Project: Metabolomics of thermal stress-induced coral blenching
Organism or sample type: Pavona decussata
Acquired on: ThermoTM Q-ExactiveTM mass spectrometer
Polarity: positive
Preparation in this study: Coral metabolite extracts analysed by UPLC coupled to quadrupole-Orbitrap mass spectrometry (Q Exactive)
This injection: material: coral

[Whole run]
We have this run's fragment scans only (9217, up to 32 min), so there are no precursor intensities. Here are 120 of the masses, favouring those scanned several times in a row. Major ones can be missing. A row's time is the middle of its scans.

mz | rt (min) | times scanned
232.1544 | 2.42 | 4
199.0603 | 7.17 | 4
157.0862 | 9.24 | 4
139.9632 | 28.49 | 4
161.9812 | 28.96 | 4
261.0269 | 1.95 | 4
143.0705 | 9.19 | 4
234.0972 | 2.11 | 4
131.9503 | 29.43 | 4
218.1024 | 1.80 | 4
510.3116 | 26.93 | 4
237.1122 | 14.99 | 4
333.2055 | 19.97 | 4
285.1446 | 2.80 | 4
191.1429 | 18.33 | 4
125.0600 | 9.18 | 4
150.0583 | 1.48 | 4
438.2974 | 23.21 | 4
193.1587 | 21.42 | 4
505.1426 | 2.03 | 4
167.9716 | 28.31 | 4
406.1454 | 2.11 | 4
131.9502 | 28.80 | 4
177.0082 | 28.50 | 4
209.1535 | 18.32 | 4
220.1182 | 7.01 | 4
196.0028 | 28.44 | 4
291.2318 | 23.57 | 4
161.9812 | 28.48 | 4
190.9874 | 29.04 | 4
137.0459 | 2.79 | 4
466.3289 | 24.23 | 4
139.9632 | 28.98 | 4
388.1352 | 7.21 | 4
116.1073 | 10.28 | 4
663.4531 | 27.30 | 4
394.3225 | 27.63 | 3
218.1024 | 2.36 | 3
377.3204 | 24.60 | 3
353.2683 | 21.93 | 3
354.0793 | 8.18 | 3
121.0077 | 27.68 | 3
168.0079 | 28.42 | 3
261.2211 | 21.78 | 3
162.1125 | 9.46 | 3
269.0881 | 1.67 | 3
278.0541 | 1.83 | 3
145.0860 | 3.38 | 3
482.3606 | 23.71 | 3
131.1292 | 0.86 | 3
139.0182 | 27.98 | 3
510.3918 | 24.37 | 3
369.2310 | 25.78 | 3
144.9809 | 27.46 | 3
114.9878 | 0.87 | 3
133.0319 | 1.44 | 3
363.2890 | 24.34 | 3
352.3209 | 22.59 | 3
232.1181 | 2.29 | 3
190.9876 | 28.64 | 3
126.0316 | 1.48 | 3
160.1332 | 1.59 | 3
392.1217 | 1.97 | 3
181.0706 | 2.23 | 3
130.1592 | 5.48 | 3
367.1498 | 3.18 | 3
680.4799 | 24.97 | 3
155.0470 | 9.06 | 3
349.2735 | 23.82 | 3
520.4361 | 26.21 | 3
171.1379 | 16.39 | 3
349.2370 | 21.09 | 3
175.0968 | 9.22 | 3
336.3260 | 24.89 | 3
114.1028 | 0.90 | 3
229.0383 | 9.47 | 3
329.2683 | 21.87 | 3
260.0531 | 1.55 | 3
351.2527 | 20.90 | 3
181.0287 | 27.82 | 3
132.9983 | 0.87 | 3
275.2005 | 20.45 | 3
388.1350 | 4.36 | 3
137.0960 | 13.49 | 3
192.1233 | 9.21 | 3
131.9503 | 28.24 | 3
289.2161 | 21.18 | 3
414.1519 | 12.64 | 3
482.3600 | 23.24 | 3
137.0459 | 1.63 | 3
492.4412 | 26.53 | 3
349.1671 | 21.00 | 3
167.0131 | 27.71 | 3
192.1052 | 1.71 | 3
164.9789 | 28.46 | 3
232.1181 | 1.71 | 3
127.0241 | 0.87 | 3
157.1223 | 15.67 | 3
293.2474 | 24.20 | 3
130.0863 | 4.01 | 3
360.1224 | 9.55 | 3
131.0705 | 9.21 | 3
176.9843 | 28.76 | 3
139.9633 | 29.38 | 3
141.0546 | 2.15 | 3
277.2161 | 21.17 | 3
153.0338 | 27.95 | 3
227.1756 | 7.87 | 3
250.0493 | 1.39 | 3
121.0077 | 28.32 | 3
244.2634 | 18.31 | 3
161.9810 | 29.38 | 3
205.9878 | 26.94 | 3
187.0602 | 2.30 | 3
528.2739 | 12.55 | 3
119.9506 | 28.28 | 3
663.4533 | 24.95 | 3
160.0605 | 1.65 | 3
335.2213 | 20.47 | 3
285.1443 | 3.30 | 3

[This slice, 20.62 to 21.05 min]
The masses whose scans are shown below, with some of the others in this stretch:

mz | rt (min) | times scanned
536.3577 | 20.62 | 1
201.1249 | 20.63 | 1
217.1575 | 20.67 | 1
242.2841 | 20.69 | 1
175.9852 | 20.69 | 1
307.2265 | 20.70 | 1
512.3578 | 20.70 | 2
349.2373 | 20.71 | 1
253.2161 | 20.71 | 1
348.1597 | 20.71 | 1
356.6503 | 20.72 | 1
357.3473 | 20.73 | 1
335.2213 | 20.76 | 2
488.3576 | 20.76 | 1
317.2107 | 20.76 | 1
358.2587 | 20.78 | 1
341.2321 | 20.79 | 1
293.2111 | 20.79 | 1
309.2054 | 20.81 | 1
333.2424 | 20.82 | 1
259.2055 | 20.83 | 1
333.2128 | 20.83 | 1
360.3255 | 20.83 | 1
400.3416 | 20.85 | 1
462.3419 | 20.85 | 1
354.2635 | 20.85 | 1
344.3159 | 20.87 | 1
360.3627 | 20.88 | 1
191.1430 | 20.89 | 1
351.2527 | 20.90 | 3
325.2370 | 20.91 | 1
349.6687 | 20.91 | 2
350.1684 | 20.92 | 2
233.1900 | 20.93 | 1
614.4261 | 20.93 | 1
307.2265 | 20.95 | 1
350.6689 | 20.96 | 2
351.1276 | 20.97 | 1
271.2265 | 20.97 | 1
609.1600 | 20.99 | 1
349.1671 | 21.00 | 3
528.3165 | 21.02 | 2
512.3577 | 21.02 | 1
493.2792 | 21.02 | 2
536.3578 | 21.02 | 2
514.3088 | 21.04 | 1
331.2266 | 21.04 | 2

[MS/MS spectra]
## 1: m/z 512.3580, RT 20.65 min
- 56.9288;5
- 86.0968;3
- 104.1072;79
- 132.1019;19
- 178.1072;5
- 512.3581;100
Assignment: Tentative formulas, best first: C28H50NO7+ 0.87. If C28H50NO7+: fragment formulas: 178.1072 C7H16NO4+, 132.1019 C6H14NO2+, 104.1072 C5H14NO+, 86.0968 C5H12N+. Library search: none.

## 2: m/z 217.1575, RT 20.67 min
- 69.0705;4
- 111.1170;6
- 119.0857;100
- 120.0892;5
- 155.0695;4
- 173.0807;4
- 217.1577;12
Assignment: Small ions: 119.0857 C9H11+, 111.1170 C8H15+. Formula: undetermined. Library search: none.

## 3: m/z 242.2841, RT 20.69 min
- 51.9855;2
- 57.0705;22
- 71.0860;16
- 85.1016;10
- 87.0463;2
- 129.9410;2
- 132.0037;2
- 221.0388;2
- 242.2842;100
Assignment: Composition C16H36N+; not identified further. (p = 1.00). Class: Organonitrogen compounds.
Annotated peaks:
m/z 57.0705 C4H9+
m/z 71.0860 C5H11+
m/z 85.1016 C6H13+
m/z 242.2842 C16H36N+ precursor

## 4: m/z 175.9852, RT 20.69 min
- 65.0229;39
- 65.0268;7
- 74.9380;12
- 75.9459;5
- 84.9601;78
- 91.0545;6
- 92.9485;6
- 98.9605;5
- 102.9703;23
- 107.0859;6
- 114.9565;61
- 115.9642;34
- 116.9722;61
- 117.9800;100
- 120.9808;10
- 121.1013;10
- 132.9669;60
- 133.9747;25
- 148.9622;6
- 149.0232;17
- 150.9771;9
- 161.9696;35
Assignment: Likely inorganic or metal-containing ion. (p = 0.80)

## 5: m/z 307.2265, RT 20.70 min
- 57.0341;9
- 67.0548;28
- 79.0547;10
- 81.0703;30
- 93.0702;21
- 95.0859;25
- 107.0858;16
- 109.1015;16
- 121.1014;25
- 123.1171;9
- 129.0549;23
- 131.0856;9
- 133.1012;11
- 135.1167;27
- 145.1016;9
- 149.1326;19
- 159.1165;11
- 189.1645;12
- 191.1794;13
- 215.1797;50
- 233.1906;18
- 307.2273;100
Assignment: Composition C19H31O3+; not identified further. (p = 1.00).
Annotated peaks:
m/z 57.0341 C3H5O+
m/z 67.0548 C5H7+
m/z 79.0547 C6H7+
m/z 81.0703 C6H9+
m/z 93.0702 C7H9+
m/z 95.0859 C7H11+
m/z 107.0858 C8H11+
m/z 109.1015 C8H13+
m/z 121.1014 C9H13+
m/z 123.1171 C9H15+
m/z 129.0549 C6H9O3+
m/z 131.0856 C10H11+
m/z 133.1012 C10H13+
m/z 135.1167 C10H15+
m/z 145.1016 C11H13+
m/z 149.1326 C11H17+
m/z 159.1165 C12H15+
m/z 189.1645 C14H21+
m/z 191.1794 C14H23+
m/z 215.1797 C16H23+ (loss of C3H8O3)
m/z 233.1906 C16H25O+ (loss of C3H6O2)
m/z 307.2273 C19H31O3+ precursor

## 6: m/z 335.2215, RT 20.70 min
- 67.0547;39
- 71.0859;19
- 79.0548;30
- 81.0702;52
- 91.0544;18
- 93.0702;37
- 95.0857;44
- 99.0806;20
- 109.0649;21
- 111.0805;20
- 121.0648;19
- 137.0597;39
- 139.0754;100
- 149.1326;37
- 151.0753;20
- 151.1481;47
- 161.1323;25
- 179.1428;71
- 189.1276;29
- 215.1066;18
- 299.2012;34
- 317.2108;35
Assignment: Composition C20H31O4+; not identified further. (p = 0.99).
Annotated peaks:
m/z 67.0547 C5H7+
m/z 71.0859 C5H11+
m/z 79.0548 C6H7+
m/z 81.0702 C6H9+
m/z 91.0544 C7H7+
m/z 93.0702 C7H9+
m/z 95.0857 C7H11+
m/z 99.0806 C6H11O+
m/z 109.0649 C7H9O+
m/z 111.0805 C7H11O+
m/z 121.0648 C8H9O+
m/z 137.0597 C8H9O2+
m/z 139.0754 C8H11O2+
m/z 149.1326 C11H17+
m/z 151.0753 C9H11O2+
m/z 151.1481 C11H19+
m/z 161.1323 C12H17+
m/z 179.1428 C12H19O+
m/z 189.1276 C13H17O+
m/z 299.2012 C20H27O2+ (loss of 2 H2O)
m/z 317.2108 C20H29O3+ (loss of H2O)

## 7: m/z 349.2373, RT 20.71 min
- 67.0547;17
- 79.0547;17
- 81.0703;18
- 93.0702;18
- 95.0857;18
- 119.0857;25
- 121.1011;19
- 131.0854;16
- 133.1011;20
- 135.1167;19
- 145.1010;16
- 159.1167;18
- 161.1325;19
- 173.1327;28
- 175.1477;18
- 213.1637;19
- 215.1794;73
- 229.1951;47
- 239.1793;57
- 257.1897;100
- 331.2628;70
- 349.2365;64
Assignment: Composition C21H33O4+; not identified further. (p = 0.99).
Annotated peaks:
m/z 67.0547 C5H7+
m/z 79.0547 C6H7+
m/z 81.0703 C6H9+
m/z 93.0702 C7H9+
m/z 95.0857 C7H11+
m/z 119.0857 C9H11+
m/z 121.1011 C9H13+
m/z 131.0854 C10H11+
m/z 133.1011 C10H13+
m/z 135.1167 C10H15+
m/z 145.1010 C11H13+
m/z 159.1167 C12H15+
m/z 161.1325 C12H17+
m/z 173.1327 C13H17+
m/z 175.1477 C13H19+
m/z 213.1637 C16H21+
m/z 215.1794 C16H23+
m/z 229.1951 C17H25+
m/z 239.1793 C18H23+
m/z 257.1897 C18H25O+ (loss of C3H8O3)
m/z 349.2365 C21H33O4+ precursor

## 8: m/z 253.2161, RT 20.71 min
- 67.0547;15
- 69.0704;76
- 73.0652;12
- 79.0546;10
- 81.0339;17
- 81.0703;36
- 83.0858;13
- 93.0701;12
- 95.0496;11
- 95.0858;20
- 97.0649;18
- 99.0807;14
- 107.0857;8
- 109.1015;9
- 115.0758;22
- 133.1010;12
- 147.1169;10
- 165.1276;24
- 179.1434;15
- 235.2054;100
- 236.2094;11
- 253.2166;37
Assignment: Likely formula C16H28O2 ([M+H]+, ion C16H29O2+). (p = 0.83). Class: Fatty Acyls.
Annotated peaks:
m/z 67.0547 C5H7+
m/z 69.0704 C5H9+
m/z 73.0652 C4H9O+
m/z 79.0546 C6H7+
m/z 81.0339 C5H5O+
m/z 81.0703 C6H9+
m/z 83.0858 C6H11+
m/z 93.0701 C7H9+
m/z 95.0496 C6H7O+
m/z 95.0858 C7H11+
m/z 97.0649 C6H9O+
m/z 99.0807 C6H11O+
m/z 107.0857 C8H11+
m/z 109.1015 C8H13+
m/z 115.0758 C6H11O2+
m/z 133.1010 C10H13+
m/z 165.1276 C11H17O+ (loss of C5H12O)
m/z 179.1434 C12H19O+ (loss of C4H10O)
m/z 235.2054 C16H27O+ (loss of H2O)
m/z 253.2166 C16H29O2+ precursor

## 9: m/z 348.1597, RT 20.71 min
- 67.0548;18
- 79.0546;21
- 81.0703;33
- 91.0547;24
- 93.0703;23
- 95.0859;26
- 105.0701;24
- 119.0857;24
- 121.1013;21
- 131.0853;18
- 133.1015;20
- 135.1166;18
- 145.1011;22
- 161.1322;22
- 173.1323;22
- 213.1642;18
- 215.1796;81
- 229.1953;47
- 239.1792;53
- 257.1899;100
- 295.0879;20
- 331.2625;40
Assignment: Small ions: 173.1323 C13H17+, 161.1322 C12H17+, 145.1011 C11H13+, 135.1166 C10H15+, 133.1015 C10H13+, 131.0853 C10H11+, 121.1013 C9H13+, 119.0857 C9H11+, 105.0701 C8H9+, 95.0859 C7H11+, 93.0703 C7H9+, 91.0547 C7H7+, 81.0703 C6H9+, 79.0546 C6H7+, 67.0548 C5H7+. Often a marker: 91.0547 (benzyl or tropylium); isomers are possible. Formula: undetermined. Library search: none.

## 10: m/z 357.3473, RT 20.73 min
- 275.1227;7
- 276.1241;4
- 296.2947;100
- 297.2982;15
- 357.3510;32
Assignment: Likely formula C21H44N2O2 ([M+H]+, ion C21H45N2O2+). (p = 0.86).
Annotated peaks:
m/z 296.2947 C19H38NO+ (loss of C2H7NO)
m/z 357.3510 C21H45N2O2+ precursor
Structure candidates for C21H44N2O2 [M+H]+, most likely first:
3-(hexadecanoylamino)-N,N-dimethylpropan-1-amine oxide, CCCCCCCCCCCCCCCC(=O)NCCC[N+](C)(C)[O-] 0.43
N-[3-(2-hydroxyethylamino)propyl]hexadecanamide, CCCCCCCCCCCCCCCC(=O)NCCCNCCO 0.03
none of these 0.54

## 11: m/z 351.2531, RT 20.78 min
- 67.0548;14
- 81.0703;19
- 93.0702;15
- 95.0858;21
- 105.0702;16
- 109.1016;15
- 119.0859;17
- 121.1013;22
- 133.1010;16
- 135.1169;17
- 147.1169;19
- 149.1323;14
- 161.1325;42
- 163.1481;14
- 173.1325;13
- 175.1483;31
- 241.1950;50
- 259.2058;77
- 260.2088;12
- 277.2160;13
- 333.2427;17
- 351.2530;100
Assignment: Composition C21H35O4+; not identified further. (p = 1.00).
Annotated peaks:
m/z 67.0548 C5H7+
m/z 81.0703 C6H9+
m/z 93.0702 C7H9+
m/z 95.0858 C7H11+
m/z 105.0702 C8H9+
m/z 109.1016 C8H13+
m/z 119.0859 C9H11+
m/z 121.1013 C9H13+
m/z 133.1010 C10H13+
m/z 135.1169 C10H15+
m/z 147.1169 C11H15+
m/z 149.1323 C11H17+
m/z 161.1325 C12H17+
m/z 163.1481 C12H19+
m/z 173.1325 C13H17+
m/z 175.1483 C13H19+
m/z 241.1950 C18H25+
m/z 259.2058 C18H27O+ (loss of C3H8O3)
m/z 277.2160 C18H29O2+ (loss of C3H6O2)
m/z 333.2427 C21H33O3+ (loss of H2O)
m/z 351.2530 C21H35O4+ precursor

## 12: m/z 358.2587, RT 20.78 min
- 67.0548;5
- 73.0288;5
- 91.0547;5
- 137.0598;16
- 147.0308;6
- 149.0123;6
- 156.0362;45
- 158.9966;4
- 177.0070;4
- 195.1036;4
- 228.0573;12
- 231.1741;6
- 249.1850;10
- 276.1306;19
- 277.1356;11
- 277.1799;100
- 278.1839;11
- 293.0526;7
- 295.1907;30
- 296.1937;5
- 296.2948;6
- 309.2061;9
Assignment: Likely formula C19H32O5 ([M+NH4]+, ion C19H36NO5+). (p = 0.90).
Annotated peaks:
m/z 67.0548 C5H7+
m/z 73.0288 C3H5O2+
m/z 91.0547 C7H7+
m/z 137.0598 C8H9O2+
m/z 231.1741 C16H23O+
m/z 249.1850 C16H25O2+
m/z 277.1799 C17H25O3+
m/z 295.1907 C17H27O4+
m/z 309.2061 C18H29O4+
Structure candidates for C19H32O5 [M+NH4]+, most likely first:
COC(=O)CCCCCCCCCCC1(OC)OC(=O)C(C)=C1C 0.10
CCCCCCCCCCCC(CC1=CC(=O)OC1O)C(=O)OC 0.03
none of these 0.87

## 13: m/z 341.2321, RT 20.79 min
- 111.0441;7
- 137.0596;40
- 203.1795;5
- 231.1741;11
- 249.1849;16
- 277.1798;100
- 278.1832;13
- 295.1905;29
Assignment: Appears at about the same time as scan 12, and the two masses fit one molecule, C19H32O5, as [M+NH4]+ there and [M+H]+ here. The ion is then C19H33O5+.
Annotated peaks:
m/z 111.0441 C6H7O2+
m/z 137.0596 C8H9O2+
m/z 203.1795 C15H23+
m/z 231.1741 C16H23O+
m/z 249.1849 C16H25O2+ (loss of C3H8O3)
m/z 277.1798 C17H25O3+
m/z 295.1905 C17H27O4+ (loss of C2H6O)
Structure candidates for C19H32O5 [M+H]+, most likely first:
COC(=O)CCCCCCCCCCC1(OC)OC(=O)C(C)=C1C 0.26
CCOC(=O)CCCCCCCCCCC1(O)OC(=O)C(C)=C1C (in silico) 0.03
none of these 0.71

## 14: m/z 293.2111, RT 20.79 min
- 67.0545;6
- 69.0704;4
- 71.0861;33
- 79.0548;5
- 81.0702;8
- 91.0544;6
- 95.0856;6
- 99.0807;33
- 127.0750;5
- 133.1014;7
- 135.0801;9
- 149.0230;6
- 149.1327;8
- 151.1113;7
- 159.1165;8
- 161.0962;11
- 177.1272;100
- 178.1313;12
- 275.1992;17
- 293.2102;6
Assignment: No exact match. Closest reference: FA 18:3;O ([M+H]+ 295.2268), shifted by -2.0157 (-H2). (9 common, 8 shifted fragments) So [M+H]+ of C18H28O3. The formula is firmer than the structure.
Annotated peaks:
m/z 67.0545 C5H7+
m/z 69.0704 C5H9+
m/z 71.0861 C5H11+
m/z 79.0548 C6H7+
m/z 81.0702 C6H9+
m/z 91.0544 C7H7+
m/z 95.0856 C7H11+
m/z 99.0807 C6H11O+
m/z 133.1014 C10H13+
m/z 135.0801 C9H11O+
m/z 149.1327 C11H17+
m/z 151.1113 C10H15O+
m/z 159.1165 C12H15+
m/z 161.0962 C11H13O+
m/z 177.1272 C12H17O+
m/z 293.2102 C18H29O3+ precursor

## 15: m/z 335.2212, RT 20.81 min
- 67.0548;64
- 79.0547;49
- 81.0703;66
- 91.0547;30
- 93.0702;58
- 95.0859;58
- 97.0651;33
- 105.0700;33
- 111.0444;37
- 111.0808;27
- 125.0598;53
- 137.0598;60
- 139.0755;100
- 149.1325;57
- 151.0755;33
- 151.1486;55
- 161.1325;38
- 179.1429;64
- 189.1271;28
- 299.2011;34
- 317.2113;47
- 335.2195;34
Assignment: Composition C20H31O4+; not identified further. (p = 0.99).
Annotated peaks:
m/z 67.0548 C5H7+
m/z 79.0547 C6H7+
m/z 81.0703 C6H9+
m/z 91.0547 C7H7+
m/z 93.0702 C7H9+
m/z 95.0859 C7H11+
m/z 97.0651 C6H9O+
m/z 105.0700 C8H9+
m/z 111.0444 C6H7O2+
m/z 111.0808 C7H11O+
m/z 125.0598 C7H9O2+
m/z 137.0598 C8H9O2+
m/z 139.0755 C8H11O2+
m/z 149.1325 C11H17+
m/z 151.0755 C9H11O2+
m/z 151.1486 C11H19+
m/z 161.1325 C12H17+
m/z 179.1429 C12H19O+
m/z 189.1271 C13H17O+
m/z 299.2011 C20H27O2+ (loss of 2 H2O)
m/z 317.2113 C20H29O3+ (loss of H2O)
m/z 335.2195 C20H31O4+ precursor

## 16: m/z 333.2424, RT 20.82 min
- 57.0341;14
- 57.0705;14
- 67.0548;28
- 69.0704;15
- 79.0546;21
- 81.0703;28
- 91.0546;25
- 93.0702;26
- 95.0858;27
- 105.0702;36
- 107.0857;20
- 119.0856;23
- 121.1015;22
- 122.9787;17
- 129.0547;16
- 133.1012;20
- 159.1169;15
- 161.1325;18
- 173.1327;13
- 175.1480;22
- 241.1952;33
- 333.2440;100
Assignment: Composition C21H33O3+; not identified further. (p = 0.99).
Annotated peaks:
m/z 57.0341 C3H5O+
m/z 57.0705 C4H9+
m/z 67.0548 C5H7+
m/z 69.0704 C5H9+
m/z 79.0546 C6H7+
m/z 81.0703 C6H9+
m/z 91.0546 C7H7+
m/z 93.0702 C7H9+
m/z 95.0858 C7H11+
m/z 105.0702 C8H9+
m/z 107.0857 C8H11+
m/z 119.0856 C9H11+
m/z 121.1015 C9H13+
m/z 129.0547 C6H9O3+
m/z 133.1012 C10H13+
m/z 159.1169 C12H15+
m/z 161.1325 C12H17+
m/z 173.1327 C13H17+
m/z 175.1480 C13H19+
m/z 241.1952 C18H25+ (loss of C3H8O3)
m/z 333.2440 C21H33O3+ precursor

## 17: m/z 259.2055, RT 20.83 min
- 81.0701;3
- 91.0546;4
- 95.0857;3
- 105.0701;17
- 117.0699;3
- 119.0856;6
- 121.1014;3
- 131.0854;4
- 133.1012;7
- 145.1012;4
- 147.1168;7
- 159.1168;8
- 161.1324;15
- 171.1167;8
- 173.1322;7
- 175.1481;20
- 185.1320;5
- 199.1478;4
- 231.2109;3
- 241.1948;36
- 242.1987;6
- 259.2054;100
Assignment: Composition C18H27O+; not identified further. (p = 1.00). Class: Fatty Acyls.
Annotated peaks:
m/z 81.0701 C6H9+
m/z 91.0546 C7H7+
m/z 95.0857 C7H11+
m/z 105.0701 C8H9+
m/z 117.0699 C9H9+
m/z 119.0856 C9H11+
m/z 121.1014 C9H13+
m/z 131.0854 C10H11+
m/z 133.1012 C10H13+
m/z 145.1012 C11H13+
m/z 147.1168 C11H15+
m/z 159.1168 C12H15+
m/z 161.1324 C12H17+ (loss of C6H10O)
m/z 171.1167 C13H15+ (loss of C5H12O)
m/z 173.1322 C13H17+ (loss of C5H10O)
m/z 175.1481 C13H19+ (loss of C5H8O)
m/z 185.1320 C14H17+ (loss of C4H10O)
m/z 199.1478 C15H19+ (loss of C3H8O)
m/z 231.2109 C17H27+ (loss of CO)
m/z 241.1948 C18H25+ (loss of H2O)
m/z 259.2054 C18H27O+ precursor

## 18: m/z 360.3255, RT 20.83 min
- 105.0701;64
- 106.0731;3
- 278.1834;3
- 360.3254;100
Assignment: Composition C24H42NO+; not identified further. (p = 1.00). Class: Fatty Acyls.
Annotated peaks:
m/z 105.0701 C8H9+
m/z 360.3254 C24H42NO+ precursor

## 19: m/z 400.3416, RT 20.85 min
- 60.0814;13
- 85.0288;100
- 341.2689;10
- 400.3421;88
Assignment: Composition C23H46NO4+; not identified further. (p = 1.00). Class: Fatty Acyls.
Annotated peaks:
m/z 60.0814 C3H10N+
m/z 85.0288 C4H5O2+
m/z 341.2689 C20H37O4+ (loss of C3H9N)
m/z 400.3421 C23H46NO4+ precursor

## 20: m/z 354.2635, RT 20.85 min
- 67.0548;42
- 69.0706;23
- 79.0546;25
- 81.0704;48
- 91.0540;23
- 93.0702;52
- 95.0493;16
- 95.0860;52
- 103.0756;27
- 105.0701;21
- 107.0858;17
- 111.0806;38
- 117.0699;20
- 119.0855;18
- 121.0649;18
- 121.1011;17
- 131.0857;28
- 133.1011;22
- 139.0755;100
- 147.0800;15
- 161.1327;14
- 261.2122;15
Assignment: Likely formula C20H32O4 ([M+NH4]+, ion C20H36NO4+). (p = 0.92).
Annotated peaks:
m/z 67.0548 C5H7+
m/z 69.0706 C5H9+
m/z 79.0546 C6H7+
m/z 81.0704 C6H9+
m/z 91.0540 C7H7+
m/z 93.0702 C7H9+
m/z 95.0493 C6H7O+
m/z 95.0860 C7H11+
m/z 103.0756 C5H11O2+
m/z 105.0701 C8H9+
m/z 107.0858 C8H11+
m/z 111.0806 C7H11O+
m/z 117.0699 C9H9+
m/z 119.0855 C9H11+
m/z 121.0649 C8H9O+
m/z 121.1011 C9H13+
m/z 131.0857 C10H11+
m/z 133.1011 C10H13+
m/z 139.0755 C8H11O2+
m/z 147.0800 C10H11O+
m/z 161.1327 C12H17+

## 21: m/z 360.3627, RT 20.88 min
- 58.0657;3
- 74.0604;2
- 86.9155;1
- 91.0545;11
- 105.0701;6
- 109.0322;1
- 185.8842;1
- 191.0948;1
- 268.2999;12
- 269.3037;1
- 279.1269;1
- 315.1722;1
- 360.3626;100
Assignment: [M]+ of C25H46N: Cetalkonium, CCCCCCCCCCCCCCCC[N+](C)(C)Cc1ccccc1, or an isomer much like it. (p = 0.91). Class: Benzene and substituted derivatives.
Annotated peaks:
m/z 58.0657 C3H8N+
m/z 91.0545 C7H7+
m/z 105.0701 C8H9+
m/z 268.2999 C18H38N+ (loss of C7H8)
m/z 360.3626 C25H46N+ precursor

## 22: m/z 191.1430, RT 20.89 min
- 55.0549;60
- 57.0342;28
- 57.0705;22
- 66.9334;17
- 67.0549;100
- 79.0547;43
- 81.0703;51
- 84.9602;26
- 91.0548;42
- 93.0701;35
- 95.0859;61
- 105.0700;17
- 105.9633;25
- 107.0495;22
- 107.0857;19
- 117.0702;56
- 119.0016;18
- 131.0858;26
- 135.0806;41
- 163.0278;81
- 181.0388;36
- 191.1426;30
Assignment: Composition C13H19O+; not identified further. (p = 1.00).
Annotated peaks:
m/z 55.0549 C4H7+
m/z 57.0342 C3H5O+
m/z 57.0705 C4H9+
m/z 67.0549 C5H7+
m/z 79.0547 C6H7+
m/z 81.0703 C6H9+
m/z 91.0548 C7H7+
m/z 93.0701 C7H9+ (loss of C6H10O)
m/z 95.0859 C7H11+ (loss of C6H8O)
m/z 105.0700 C8H9+ (loss of C5H10O)
m/z 107.0495 C7H7O+ (loss of C6H12)
m/z 107.0857 C8H11+ (loss of C5H8O)
m/z 117.0702 C9H9+ (loss of C4H10O)
m/z 131.0858 C10H11+ (loss of C3H8O)
m/z 135.0806 C9H11O+ (loss of C4H8)
m/z 191.1426 C13H19O+ precursor

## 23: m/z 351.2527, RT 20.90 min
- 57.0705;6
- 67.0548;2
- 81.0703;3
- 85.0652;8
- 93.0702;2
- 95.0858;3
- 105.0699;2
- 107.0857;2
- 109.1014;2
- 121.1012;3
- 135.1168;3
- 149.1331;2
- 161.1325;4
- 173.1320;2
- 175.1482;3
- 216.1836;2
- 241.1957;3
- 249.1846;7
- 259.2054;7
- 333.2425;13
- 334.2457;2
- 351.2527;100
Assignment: Composition C21H35O4+; not identified further. (p = 0.99).
Annotated peaks:
m/z 57.0705 C4H9+
m/z 67.0548 C5H7+
m/z 81.0703 C6H9+
m/z 85.0652 C5H9O+
m/z 93.0702 C7H9+
m/z 95.0858 C7H11+
m/z 105.0699 C8H9+
m/z 107.0857 C8H11+
m/z 109.1014 C8H13+
m/z 121.1012 C9H13+
m/z 135.1168 C10H15+
m/z 149.1331 C11H17+
m/z 161.1325 C12H17+
m/z 173.1320 C13H17+
m/z 175.1482 C13H19+
m/z 241.1957 C18H25+
m/z 249.1846 C16H25O2+
m/z 259.2054 C18H27O+ (loss of C3H8O3)
m/z 333.2425 C21H33O3+ (loss of H2O)
m/z 351.2527 C21H35O4+ precursor

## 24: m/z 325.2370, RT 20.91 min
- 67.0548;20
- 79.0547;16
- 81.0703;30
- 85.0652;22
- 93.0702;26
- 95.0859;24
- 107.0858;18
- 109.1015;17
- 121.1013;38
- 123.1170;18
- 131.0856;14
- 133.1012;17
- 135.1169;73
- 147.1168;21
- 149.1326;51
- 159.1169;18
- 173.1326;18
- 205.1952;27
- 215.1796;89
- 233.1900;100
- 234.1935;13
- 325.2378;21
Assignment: Composition C19H33O4+; not identified further. (p = 1.00).
Annotated peaks:
m/z 67.0548 C5H7+
m/z 79.0547 C6H7+
m/z 81.0703 C6H9+
m/z 85.0652 C5H9O+
m/z 93.0702 C7H9+
m/z 95.0859 C7H11+
m/z 107.0858 C8H11+
m/z 109.1015 C8H13+
m/z 121.1013 C9H13+
m/z 123.1170 C9H15+
m/z 131.0856 C10H11+
m/z 133.1012 C10H13+
m/z 135.1169 C10H15+
m/z 147.1168 C11H15+
m/z 149.1326 C11H17+
m/z 159.1169 C12H15+
m/z 173.1326 C13H17+
m/z 205.1952 C15H25+
m/z 215.1796 C16H23+
m/z 233.1900 C16H25O+ (loss of C3H8O3)
m/z 325.2378 C19H33O4+ precursor

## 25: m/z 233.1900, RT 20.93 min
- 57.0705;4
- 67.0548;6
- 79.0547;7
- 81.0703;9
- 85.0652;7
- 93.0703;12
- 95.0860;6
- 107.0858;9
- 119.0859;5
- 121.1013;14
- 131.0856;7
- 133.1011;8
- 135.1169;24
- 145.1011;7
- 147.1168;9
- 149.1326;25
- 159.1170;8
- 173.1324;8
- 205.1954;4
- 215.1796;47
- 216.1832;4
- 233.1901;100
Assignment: Composition C16H25O+; not identified further. (p = 1.00).
Annotated peaks:
m/z 57.0705 C4H9+
m/z 67.0548 C5H7+
m/z 79.0547 C6H7+
m/z 81.0703 C6H9+
m/z 85.0652 C5H9O+
m/z 93.0703 C7H9+
m/z 95.0860 C7H11+
m/z 107.0858 C8H11+
m/z 119.0859 C9H11+
m/z 121.1013 C9H13+
m/z 131.0856 C10H11+
m/z 133.1011 C10H13+
m/z 135.1169 C10H15+ (loss of C6H10O)
m/z 145.1011 C11H13+ (loss of C5H12O)
m/z 147.1168 C11H15+ (loss of C5H10O)
m/z 149.1326 C11H17+ (loss of C5H8O)
m/z 159.1170 C12H15+ (loss of C4H10O)
m/z 173.1324 C13H17+ (loss of C3H8O)
m/z 205.1954 C15H25+ (loss of CO)
m/z 215.1796 C16H23+ (loss of H2O)
m/z 233.1901 C16H25O+ precursor

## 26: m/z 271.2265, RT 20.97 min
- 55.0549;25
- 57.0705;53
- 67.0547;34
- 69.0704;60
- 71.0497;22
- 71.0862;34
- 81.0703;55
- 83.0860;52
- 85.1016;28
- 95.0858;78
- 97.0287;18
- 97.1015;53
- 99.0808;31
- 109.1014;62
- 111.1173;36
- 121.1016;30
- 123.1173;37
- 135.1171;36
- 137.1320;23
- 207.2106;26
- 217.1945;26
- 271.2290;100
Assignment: Composition C16H31O3+; not identified further. (p = 0.99).
Annotated peaks:
m/z 55.0549 C4H7+
m/z 57.0705 C4H9+
m/z 67.0547 C5H7+
m/z 69.0704 C5H9+
m/z 71.0497 C4H7O+
m/z 71.0862 C5H11+
m/z 81.0703 C6H9+
m/z 83.0860 C6H11+
m/z 85.1016 C6H13+
m/z 95.0858 C7H11+
m/z 97.0287 C5H5O2+
m/z 97.1015 C7H13+
m/z 99.0808 C6H11O+
m/z 109.1014 C8H13+
m/z 111.1173 C8H15+
m/z 121.1016 C9H13+
m/z 123.1173 C9H15+
m/z 135.1171 C10H15+
m/z 137.1320 C10H17+
m/z 207.2106 C15H27+ (loss of CH2O2 + H2O)
m/z 271.2290 C16H31O3+ precursor

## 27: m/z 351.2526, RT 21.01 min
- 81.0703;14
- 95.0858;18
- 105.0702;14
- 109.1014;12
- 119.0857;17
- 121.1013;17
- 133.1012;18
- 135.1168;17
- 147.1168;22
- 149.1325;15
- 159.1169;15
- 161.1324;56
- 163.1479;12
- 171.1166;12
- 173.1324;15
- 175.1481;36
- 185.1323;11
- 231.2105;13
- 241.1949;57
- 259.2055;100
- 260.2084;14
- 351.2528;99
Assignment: Composition C21H35O4+; not identified further. (p = 1.00).
Annotated peaks:
m/z 81.0703 C6H9+
m/z 95.0858 C7H11+
m/z 105.0702 C8H9+
m/z 109.1014 C8H13+
m/z 119.0857 C9H11+
m/z 121.1013 C9H13+
m/z 133.1012 C10H13+
m/z 135.1168 C10H15+
m/z 147.1168 C11H15+
m/z 149.1325 C11H17+
m/z 159.1169 C12H15+
m/z 161.1324 C12H17+
m/z 163.1479 C12H19+
m/z 171.1166 C13H15+
m/z 173.1324 C13H17+
m/z 175.1481 C13H19+
m/z 185.1323 C14H17+
m/z 231.2105 C17H27+
m/z 241.1949 C18H25+
m/z 259.2055 C18H27O+ (loss of C3H8O3)
m/z 351.2528 C21H35O4+ precursor

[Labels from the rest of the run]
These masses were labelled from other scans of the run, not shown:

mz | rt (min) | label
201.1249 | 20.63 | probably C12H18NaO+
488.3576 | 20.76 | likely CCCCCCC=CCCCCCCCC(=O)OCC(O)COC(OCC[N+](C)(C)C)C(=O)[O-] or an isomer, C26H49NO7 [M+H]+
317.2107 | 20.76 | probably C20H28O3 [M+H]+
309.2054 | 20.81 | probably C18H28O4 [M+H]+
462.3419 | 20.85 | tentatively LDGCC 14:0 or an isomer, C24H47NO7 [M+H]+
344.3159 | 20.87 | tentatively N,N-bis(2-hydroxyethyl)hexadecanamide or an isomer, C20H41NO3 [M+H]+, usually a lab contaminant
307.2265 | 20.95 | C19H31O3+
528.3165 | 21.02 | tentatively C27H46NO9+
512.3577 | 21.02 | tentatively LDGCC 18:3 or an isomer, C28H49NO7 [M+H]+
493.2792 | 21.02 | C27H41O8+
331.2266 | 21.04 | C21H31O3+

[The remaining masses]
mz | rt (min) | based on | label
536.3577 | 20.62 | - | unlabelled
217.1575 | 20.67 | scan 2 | unlabelled
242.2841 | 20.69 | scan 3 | C16H36N+
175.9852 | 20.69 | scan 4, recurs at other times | probably an inorganic or metal-containing ion (perhaps background, or a peak's tail)
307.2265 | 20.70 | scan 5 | C19H31O3+
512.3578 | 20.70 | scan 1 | unlabelled
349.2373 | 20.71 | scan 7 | C21H33O4+
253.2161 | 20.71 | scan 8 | probably C16H28O2 [M+H]+
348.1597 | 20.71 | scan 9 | unlabelled
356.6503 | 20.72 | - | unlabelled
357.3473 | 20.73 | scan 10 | probably C21H44N2O2 [M+H]+
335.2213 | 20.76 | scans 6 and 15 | C20H31O4+
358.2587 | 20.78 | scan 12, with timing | probably [M+NH4]+ of the molecule that gives 341.2321 (C19H32O5)
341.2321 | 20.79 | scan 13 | probably C19H32O5 [M+H]+
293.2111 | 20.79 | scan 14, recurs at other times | probably C18H28O3 [M+H]+ (perhaps background, or a peak's tail)
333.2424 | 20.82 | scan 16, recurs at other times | C21H33O3+ (perhaps background, or a peak's tail)
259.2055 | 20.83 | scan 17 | C18H27O+
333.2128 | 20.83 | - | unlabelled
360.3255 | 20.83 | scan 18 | C24H42NO+
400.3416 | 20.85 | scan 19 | C23H46NO4+
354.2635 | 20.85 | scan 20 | probably C20H32O4 [M+NH4]+
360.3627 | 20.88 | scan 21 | Cetalkonium or an isomer, C25H46N [M]+, usually a lab contaminant
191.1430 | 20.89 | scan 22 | C13H19O+
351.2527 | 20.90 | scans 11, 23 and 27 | C21H35O4+
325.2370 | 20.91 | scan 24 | C19H33O4+
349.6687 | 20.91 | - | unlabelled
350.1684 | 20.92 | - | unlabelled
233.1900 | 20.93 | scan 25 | C16H25O+
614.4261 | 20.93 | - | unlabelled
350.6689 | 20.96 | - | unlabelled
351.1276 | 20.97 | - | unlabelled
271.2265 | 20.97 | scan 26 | C16H31O3+
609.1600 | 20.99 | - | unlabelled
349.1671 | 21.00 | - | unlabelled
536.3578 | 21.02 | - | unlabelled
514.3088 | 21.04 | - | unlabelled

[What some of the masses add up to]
- At 20.79 min, 2 masses probably come from one molecule, C19H32O5: 341.2321 [M+H]+ and 358.2587 [M+NH4]+.